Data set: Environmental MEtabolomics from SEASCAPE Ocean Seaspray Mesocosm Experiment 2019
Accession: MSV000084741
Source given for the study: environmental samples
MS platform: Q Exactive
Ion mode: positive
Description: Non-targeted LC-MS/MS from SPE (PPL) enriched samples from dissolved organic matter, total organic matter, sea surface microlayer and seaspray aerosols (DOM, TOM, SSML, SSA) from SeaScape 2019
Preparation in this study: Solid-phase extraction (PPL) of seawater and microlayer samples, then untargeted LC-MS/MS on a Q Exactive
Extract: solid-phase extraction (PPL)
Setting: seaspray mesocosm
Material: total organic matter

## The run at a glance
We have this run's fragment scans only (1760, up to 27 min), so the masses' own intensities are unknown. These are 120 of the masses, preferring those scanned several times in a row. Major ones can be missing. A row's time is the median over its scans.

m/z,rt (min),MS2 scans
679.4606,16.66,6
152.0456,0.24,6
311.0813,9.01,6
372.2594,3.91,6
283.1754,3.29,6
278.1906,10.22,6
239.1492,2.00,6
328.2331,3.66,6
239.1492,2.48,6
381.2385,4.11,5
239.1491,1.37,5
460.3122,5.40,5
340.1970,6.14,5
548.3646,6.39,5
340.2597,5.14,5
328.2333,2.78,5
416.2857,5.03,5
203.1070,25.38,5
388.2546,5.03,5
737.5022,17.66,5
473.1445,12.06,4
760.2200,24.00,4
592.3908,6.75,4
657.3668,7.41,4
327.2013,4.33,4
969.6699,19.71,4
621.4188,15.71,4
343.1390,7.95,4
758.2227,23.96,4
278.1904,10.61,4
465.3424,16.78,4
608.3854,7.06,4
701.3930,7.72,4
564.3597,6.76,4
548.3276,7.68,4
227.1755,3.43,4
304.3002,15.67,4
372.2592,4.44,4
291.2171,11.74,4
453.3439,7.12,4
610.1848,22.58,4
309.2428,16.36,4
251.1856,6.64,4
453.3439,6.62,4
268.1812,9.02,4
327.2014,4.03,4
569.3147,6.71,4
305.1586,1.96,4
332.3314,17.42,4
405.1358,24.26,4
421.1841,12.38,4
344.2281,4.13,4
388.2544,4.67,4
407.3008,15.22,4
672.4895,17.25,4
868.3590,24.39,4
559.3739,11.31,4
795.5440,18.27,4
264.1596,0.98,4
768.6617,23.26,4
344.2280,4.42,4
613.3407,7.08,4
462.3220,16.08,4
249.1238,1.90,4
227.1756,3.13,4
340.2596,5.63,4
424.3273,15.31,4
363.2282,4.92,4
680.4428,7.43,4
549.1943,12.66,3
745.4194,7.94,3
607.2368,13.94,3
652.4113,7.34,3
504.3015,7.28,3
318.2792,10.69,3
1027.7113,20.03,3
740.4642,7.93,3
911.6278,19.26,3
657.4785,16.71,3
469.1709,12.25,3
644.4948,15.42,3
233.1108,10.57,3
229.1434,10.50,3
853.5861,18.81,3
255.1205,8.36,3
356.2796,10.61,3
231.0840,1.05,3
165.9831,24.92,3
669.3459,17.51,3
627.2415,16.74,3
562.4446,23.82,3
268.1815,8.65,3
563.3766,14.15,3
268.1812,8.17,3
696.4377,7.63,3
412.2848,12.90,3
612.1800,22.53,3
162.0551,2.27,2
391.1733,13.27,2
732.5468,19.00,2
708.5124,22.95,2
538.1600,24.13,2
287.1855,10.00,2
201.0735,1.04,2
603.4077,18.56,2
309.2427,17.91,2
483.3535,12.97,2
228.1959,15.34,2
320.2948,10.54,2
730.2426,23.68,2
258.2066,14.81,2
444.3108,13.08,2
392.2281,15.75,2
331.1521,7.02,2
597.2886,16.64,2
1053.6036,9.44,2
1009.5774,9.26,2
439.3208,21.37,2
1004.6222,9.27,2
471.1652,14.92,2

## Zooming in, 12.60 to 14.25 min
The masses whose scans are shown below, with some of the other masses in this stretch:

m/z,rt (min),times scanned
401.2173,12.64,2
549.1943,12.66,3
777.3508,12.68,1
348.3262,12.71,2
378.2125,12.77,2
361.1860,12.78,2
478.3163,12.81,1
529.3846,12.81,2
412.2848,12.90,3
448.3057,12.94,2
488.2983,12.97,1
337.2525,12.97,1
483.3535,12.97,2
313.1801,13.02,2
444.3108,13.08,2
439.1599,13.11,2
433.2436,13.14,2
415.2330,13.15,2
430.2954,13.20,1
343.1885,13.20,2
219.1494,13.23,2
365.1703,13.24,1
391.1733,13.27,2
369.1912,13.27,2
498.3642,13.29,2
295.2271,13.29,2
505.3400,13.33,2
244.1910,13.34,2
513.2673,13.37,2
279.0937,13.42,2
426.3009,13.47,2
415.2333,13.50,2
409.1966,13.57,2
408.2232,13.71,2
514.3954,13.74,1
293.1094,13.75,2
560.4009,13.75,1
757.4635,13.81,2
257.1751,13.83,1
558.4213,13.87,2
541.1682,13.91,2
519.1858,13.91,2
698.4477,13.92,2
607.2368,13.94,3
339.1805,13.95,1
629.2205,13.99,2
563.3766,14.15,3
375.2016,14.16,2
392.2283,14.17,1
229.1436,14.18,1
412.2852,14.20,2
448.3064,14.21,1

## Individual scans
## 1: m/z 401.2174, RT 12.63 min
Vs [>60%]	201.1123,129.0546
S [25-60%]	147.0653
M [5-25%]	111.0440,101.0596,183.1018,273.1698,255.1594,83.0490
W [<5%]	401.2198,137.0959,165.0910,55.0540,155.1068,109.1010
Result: Composition C20H33O8+; not identified further. Class: Carboxylic acids and derivatives.

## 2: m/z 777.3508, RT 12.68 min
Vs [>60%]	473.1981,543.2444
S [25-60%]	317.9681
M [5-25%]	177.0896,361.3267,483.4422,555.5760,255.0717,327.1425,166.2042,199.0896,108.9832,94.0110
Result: C34H58NaO18+; most likely C34H58O18 as [M+Na]+. No structure assigned. This ion alone may not settle the call.

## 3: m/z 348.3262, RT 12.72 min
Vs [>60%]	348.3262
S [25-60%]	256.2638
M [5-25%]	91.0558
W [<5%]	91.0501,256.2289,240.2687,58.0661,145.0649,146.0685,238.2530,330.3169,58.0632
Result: Composition C23H42NO+; not identified further. Class: Benzene and substituted derivatives.
Possible structures for C23H42NO [M]+ (probability): CCCCCCCCCCCCC(O)C[N+](C)(C)Cc1ccccc1 (in silico) 6% | C[N+](C)(CCCCCCCCCCCCCCO)Cc1ccccc1 (in silico) 5% | other 89%

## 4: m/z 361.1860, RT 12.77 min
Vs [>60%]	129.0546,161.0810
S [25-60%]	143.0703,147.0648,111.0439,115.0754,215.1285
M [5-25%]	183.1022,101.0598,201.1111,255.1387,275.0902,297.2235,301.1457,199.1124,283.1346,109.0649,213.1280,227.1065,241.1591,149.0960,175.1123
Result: Neutral losses: C6H10O4 to 215.1285. C17H29O8+; most likely C17H28O8 as [M+H]+. No structure assigned.

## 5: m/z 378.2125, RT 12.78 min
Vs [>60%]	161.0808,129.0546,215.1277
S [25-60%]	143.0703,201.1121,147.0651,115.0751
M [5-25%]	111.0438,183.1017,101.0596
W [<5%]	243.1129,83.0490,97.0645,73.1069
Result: Elutes with scan 4, and together they fit one molecule, C17H28O8, as [M+H]+ there and [M+NH4]+ here. So this ion is probably C17H32NO8+.
Possible structures for C17H28O8 [M+NH4]+ (probability): COC(=O)CCCCC(=O)OCCCCOC(=O)CCCCC(=O)O (in silico) 7% | O=C(O)CCCCCC(=O)OCCCCOC(=O)CCCCC(=O)O (in silico) 4% | other 89%

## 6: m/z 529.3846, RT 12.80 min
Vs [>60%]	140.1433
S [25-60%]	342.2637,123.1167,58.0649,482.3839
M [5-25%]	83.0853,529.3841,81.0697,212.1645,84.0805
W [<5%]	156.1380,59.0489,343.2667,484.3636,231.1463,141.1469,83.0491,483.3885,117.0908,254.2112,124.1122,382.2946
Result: C28H53N2O7+; most likely C28H52N2O7 as [M+H]+. No structure assigned.

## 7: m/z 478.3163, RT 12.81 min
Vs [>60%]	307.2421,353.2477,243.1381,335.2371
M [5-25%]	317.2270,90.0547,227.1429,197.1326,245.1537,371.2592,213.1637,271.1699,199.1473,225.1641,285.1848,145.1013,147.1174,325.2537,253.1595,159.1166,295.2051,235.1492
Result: C27H44NO6+; most likely C27H43NO6 as [M+H]+. No structure assigned. Class: Steroids and steroid derivatives.
Possible structures for C27H43NO6 [M+H]+ (probability): CC(NC(=O)CCC(C)C1CCC2C3C(O)CC4CC(O)CCC4(C)C3CC(=O)C12C)C(=O)O (in silico) 12% | other 88%

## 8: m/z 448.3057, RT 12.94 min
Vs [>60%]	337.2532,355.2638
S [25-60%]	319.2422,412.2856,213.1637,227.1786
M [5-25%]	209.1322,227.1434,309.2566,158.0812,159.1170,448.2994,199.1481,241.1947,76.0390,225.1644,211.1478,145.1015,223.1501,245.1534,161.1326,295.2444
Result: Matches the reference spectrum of glycocholic acid. Formula C26H43NO6, ion [M+H-H2O]+, structure CC(CCC(=O)NCC(=O)O)C1CCC2C3C(O)CC4CC(O)CCC4(C)C3CC(O)C12C.

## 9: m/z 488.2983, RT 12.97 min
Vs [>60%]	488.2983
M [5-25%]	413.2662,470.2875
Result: [M+Na]+ of C26H43NO6: glycocholic acid, CC(CCC(=O)NCC(=O)O)C1CCC2C3C(O)CC4CC(O)CCC4(C)C3CC(O)C12C, or an isomer much like it.
Possible structures for C26H43NO6 [M+Na]+ (probability): glycocholic acid, CC(CCC(=O)NCC(=O)O)C1CCC2C3C(O)CC4CC(O)CCC4(C)C3CC(O)C12C 36% | glycohyocholic acid, CC(CCC(=O)NCC(=O)O)C1CCC2C3C(O)C(O)C4CC(O)CCC4(C)C3CCC12C 8% | CC(CCC(=O)NCC(=O)O)C1CCC2C3CC(O)C4CC(O)CCC4(C)C3CC(O)C12C 7% | CC(CCC(=O)NCC(=O)O)C1CCC2C3(O)CCC4CC(O)CCC4(C)C3CC(O)C12C 5% | other 44%

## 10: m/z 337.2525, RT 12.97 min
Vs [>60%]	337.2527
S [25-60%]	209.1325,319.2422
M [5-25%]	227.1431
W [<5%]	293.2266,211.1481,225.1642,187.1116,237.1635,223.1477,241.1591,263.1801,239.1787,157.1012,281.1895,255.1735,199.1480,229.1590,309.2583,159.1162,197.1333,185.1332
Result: Best ion formula, uncertain: C24H33O+.

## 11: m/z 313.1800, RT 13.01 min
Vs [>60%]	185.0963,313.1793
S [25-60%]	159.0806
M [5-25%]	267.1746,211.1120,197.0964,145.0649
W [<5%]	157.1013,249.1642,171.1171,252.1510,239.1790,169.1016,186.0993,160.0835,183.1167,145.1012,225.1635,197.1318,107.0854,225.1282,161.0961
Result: Composition C20H25O3+; not identified further. Class: Prenol lipids.

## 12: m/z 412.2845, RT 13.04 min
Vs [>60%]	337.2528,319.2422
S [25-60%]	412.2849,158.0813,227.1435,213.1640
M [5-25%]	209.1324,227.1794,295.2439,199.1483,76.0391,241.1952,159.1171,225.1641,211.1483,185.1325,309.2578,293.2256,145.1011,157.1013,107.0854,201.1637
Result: Composition C26H38NO3+; not identified further.

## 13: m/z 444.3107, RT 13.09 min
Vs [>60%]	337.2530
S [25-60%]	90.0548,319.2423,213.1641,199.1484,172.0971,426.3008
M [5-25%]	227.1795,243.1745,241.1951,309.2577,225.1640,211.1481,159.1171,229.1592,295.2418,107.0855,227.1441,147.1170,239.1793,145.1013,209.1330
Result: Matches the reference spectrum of Ala-CA. Formula C27H45NO6, ion [M+H-2H2O]+, structure CC(NC(=O)CCC(C)C1CCC2C3C(O)CC4CC(O)CCC4(C)C3CC(O)C12C)C(=O)O. Alternative with the same formula: Ala-aMCA (CC(NC(=O)CCC(C)C1CCC2C3C(O)C(O)C4CC(O)CCC4(C)C3CCC12C)C(=O)O).

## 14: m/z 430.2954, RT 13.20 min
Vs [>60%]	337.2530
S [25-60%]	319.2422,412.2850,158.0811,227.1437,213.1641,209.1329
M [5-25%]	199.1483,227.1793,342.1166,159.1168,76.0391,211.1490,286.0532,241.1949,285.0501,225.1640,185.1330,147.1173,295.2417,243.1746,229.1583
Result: Neutral formula C26H43NO6 ([M+H-2H2O]+); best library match glycocholic acid, SMILES OC1CC2C(C(O)CC3CC(O)CCC32C)C2CCC(C(C)CCC(=O)NCC(=O)O)C12C.

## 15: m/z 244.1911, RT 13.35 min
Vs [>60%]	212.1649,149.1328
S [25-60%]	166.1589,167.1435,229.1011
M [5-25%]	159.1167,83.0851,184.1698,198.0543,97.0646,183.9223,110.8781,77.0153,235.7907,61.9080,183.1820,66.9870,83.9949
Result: Neutral losses: CH4O to 212.1649, C2H4O2 to 184.1698. C13H26NO3+; most likely C13H25NO3 as [M+H]+. No structure assigned.

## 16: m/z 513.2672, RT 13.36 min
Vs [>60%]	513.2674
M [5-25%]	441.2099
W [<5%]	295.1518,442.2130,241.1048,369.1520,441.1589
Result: C24H42NaO10+; most likely C24H42O10 as [M+Na]+. No structure assigned.
Possible structures for C24H42O10 [M+Na]+ (probability): O=C(CCCCC(=O)OCCCCOC(=O)CCCCC(=O)OCCCCO)OCCCCO 14% | other 86%

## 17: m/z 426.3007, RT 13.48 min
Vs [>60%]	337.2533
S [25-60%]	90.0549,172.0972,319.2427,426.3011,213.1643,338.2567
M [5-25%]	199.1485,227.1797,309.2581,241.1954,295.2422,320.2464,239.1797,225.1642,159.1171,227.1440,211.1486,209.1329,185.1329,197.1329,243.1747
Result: C27H40NO3+; most likely C27H43NO5 as [M+H-2H2O]+. No structure assigned.

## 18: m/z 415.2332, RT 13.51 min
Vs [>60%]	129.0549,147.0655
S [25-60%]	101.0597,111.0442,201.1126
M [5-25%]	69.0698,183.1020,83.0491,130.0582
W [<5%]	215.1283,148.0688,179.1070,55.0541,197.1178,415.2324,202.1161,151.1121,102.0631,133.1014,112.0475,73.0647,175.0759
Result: C21H35O8+; most likely C21H34O8 as [M+H]+. No structure assigned.

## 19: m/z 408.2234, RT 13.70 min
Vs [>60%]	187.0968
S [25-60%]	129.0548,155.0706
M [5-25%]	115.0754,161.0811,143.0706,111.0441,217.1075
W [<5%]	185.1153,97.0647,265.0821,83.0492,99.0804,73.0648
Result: C18H34NO9+; most likely C18H30O9 as [M+NH4]+. No structure assigned. Class: Carboxylic acids and derivatives.
Possible structures for C18H30O9 [M+NH4]+ (probability): COC(=O)CCCCC(=O)OCCOCCOC(=O)CCCCC(=O)OC (in silico) 16% | CCCC(C(=O)OC)C(=O)OCCOCCOC(=O)C(CCC)C(=O)OC 5% | COC(=O)C(C(=O)OCCOCCOC(=O)C(C(=O)OC)C(C)C)C(C)C 5% | other 74%

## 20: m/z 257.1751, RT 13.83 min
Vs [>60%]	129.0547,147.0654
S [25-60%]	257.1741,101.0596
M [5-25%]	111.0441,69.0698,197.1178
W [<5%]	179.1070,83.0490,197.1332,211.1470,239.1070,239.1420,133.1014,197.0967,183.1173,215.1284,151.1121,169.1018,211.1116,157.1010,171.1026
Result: C14H25O4+; most likely C14H24O4 as [M+H]+. No structure assigned.

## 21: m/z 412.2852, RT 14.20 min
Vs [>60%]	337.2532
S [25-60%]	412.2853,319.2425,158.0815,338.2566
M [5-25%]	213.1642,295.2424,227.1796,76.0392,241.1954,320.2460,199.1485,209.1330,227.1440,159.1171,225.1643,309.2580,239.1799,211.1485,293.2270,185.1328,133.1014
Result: Neutral losses: C2H5NO2 to 337.2532. C26H38NO3+; most likely C26H41NO5 as [M+H-2H2O]+. No structure assigned.

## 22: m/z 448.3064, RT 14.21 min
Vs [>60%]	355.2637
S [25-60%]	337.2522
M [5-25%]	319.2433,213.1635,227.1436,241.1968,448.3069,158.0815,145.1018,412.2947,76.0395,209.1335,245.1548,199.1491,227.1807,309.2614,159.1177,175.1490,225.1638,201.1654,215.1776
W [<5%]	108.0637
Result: Comes out with scan 21, and together they fit one molecule, C26H41NO5, as [M+H-2H2O]+ there and [M+H]+ here. From this scan alone: Tentatively glycocholic acid, CC(CCC(=O)NCC(=O)O)C1CCC2C3C(O)CC4CC(O)CCC4(C)C3CC(O)C12C or a related isomer (C26H43NO6, [M+H-H2O]+).
Possible structures (probability): glycocholic acid, CC(CCC(=O)NCC(=O)O)C1CCC2C3C(O)CC4CC(O)CCC4(C)C3CC(O)C12C as [M+H-H2O]+ 6% | CC(CCC(=O)NCC(=O)O)C1CCC2C3CCC4CC(=O)CCC4(C)C3CC(O)C12C as [M+H]+ (in silico) 5% | other 89%

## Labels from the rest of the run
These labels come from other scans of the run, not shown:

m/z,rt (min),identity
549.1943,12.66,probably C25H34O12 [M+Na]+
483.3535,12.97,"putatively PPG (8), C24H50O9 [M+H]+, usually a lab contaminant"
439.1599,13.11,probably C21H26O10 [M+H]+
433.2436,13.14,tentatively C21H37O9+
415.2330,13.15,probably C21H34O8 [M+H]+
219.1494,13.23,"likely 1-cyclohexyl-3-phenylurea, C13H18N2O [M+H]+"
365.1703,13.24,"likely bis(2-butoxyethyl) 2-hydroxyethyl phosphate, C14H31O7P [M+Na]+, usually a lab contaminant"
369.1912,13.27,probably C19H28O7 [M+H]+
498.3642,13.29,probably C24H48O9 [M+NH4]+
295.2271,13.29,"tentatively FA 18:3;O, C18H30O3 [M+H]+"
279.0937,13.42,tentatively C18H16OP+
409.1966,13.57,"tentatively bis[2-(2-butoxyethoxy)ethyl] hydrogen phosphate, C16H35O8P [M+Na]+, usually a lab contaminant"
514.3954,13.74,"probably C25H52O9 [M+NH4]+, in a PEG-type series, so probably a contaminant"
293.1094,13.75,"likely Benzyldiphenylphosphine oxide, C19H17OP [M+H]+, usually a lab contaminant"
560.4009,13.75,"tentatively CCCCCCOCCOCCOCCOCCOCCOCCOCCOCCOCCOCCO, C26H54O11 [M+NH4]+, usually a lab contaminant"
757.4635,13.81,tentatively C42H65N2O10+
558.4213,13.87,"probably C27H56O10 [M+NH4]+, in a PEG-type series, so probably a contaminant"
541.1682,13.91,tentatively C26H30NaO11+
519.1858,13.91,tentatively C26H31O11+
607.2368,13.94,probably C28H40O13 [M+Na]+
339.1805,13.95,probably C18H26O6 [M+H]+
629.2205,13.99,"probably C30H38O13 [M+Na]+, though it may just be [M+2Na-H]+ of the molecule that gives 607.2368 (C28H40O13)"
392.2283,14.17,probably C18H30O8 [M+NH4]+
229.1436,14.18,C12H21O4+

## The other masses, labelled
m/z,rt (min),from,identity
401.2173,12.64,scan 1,C20H33O8+
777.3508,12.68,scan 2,probably C34H58O18 [M+Na]+
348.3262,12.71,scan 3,C23H42NO+
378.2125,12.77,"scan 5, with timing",probably [M+NH4]+ of the molecule that gives 361.1860 (C17H28O8)
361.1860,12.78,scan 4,probably C17H28O8 [M+H]+
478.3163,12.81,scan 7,probably C27H43NO6 [M+H]+
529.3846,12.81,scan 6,probably C28H52N2O7 [M+H]+
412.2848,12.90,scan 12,C26H38NO3+
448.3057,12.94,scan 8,"putatively glycocholic acid, C26H43NO6 [M+H-H2O]+"
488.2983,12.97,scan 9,"glycocholic acid or an isomer, C26H43NO6 [M+Na]+"
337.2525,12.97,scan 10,tentatively C24H33O+
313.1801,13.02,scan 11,C20H25O3+
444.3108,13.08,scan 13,"putatively Ala-CA or an isomer, C27H45NO6 [M+H-2H2O]+"
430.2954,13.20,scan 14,"putatively glycocholic acid, C26H43NO6 [M+H-2H2O]+"
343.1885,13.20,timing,"probably [M+H]+ of the molecule that gives 365.1703 (likely bis(2-butoxyethyl) 2-hydroxyethyl phosphate), usually a lab contaminant"
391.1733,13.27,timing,probably [M+Na]+ of the molecule that gives 369.1912 (C19H28O7)
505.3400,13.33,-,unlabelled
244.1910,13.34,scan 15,probably C13H25NO3 [M+H]+
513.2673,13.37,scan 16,probably C24H42O10 [M+Na]+
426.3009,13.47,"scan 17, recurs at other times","probably C27H43NO5 [M+H-2H2O]+ (perhaps background, or a peak's tail)"
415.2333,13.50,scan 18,probably C21H34O8 [M+H]+
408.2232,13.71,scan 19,probably C18H30O9 [M+NH4]+
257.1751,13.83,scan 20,probably C14H24O4 [M+H]+
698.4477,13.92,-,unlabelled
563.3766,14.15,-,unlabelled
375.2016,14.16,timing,probably [M+H]+ of the molecule that gives 392.2283 (C18H30O8)
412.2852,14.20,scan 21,probably C26H41NO5 [M+H-2H2O]+
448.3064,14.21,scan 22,"tentatively glycocholic acid or an isomer, C26H43NO6 [M+H-H2O]+"

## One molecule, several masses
- At 12.78 min, 2 masses probably come from one molecule, C17H28O8: 361.1860 [M+H]+ and 378.2125 [M+NH4]+.
- At 13.24 min, 2 masses probably come from one molecule, likely bis(2-butoxyethyl) 2-hydroxyethyl phosphate (C14H31O7P), usually a lab contaminant: 365.1703 [M+Na]+ and 343.1885 [M+H]+.
- At 13.27 min, 2 masses probably come from one molecule, C19H28O7: 369.1912 [M+H]+ and 391.1733 [M+Na]+.
- At 14.17 min, 2 masses probably come from one molecule, C18H30O8: 392.2283 [M+NH4]+ and 375.2016 [M+H]+.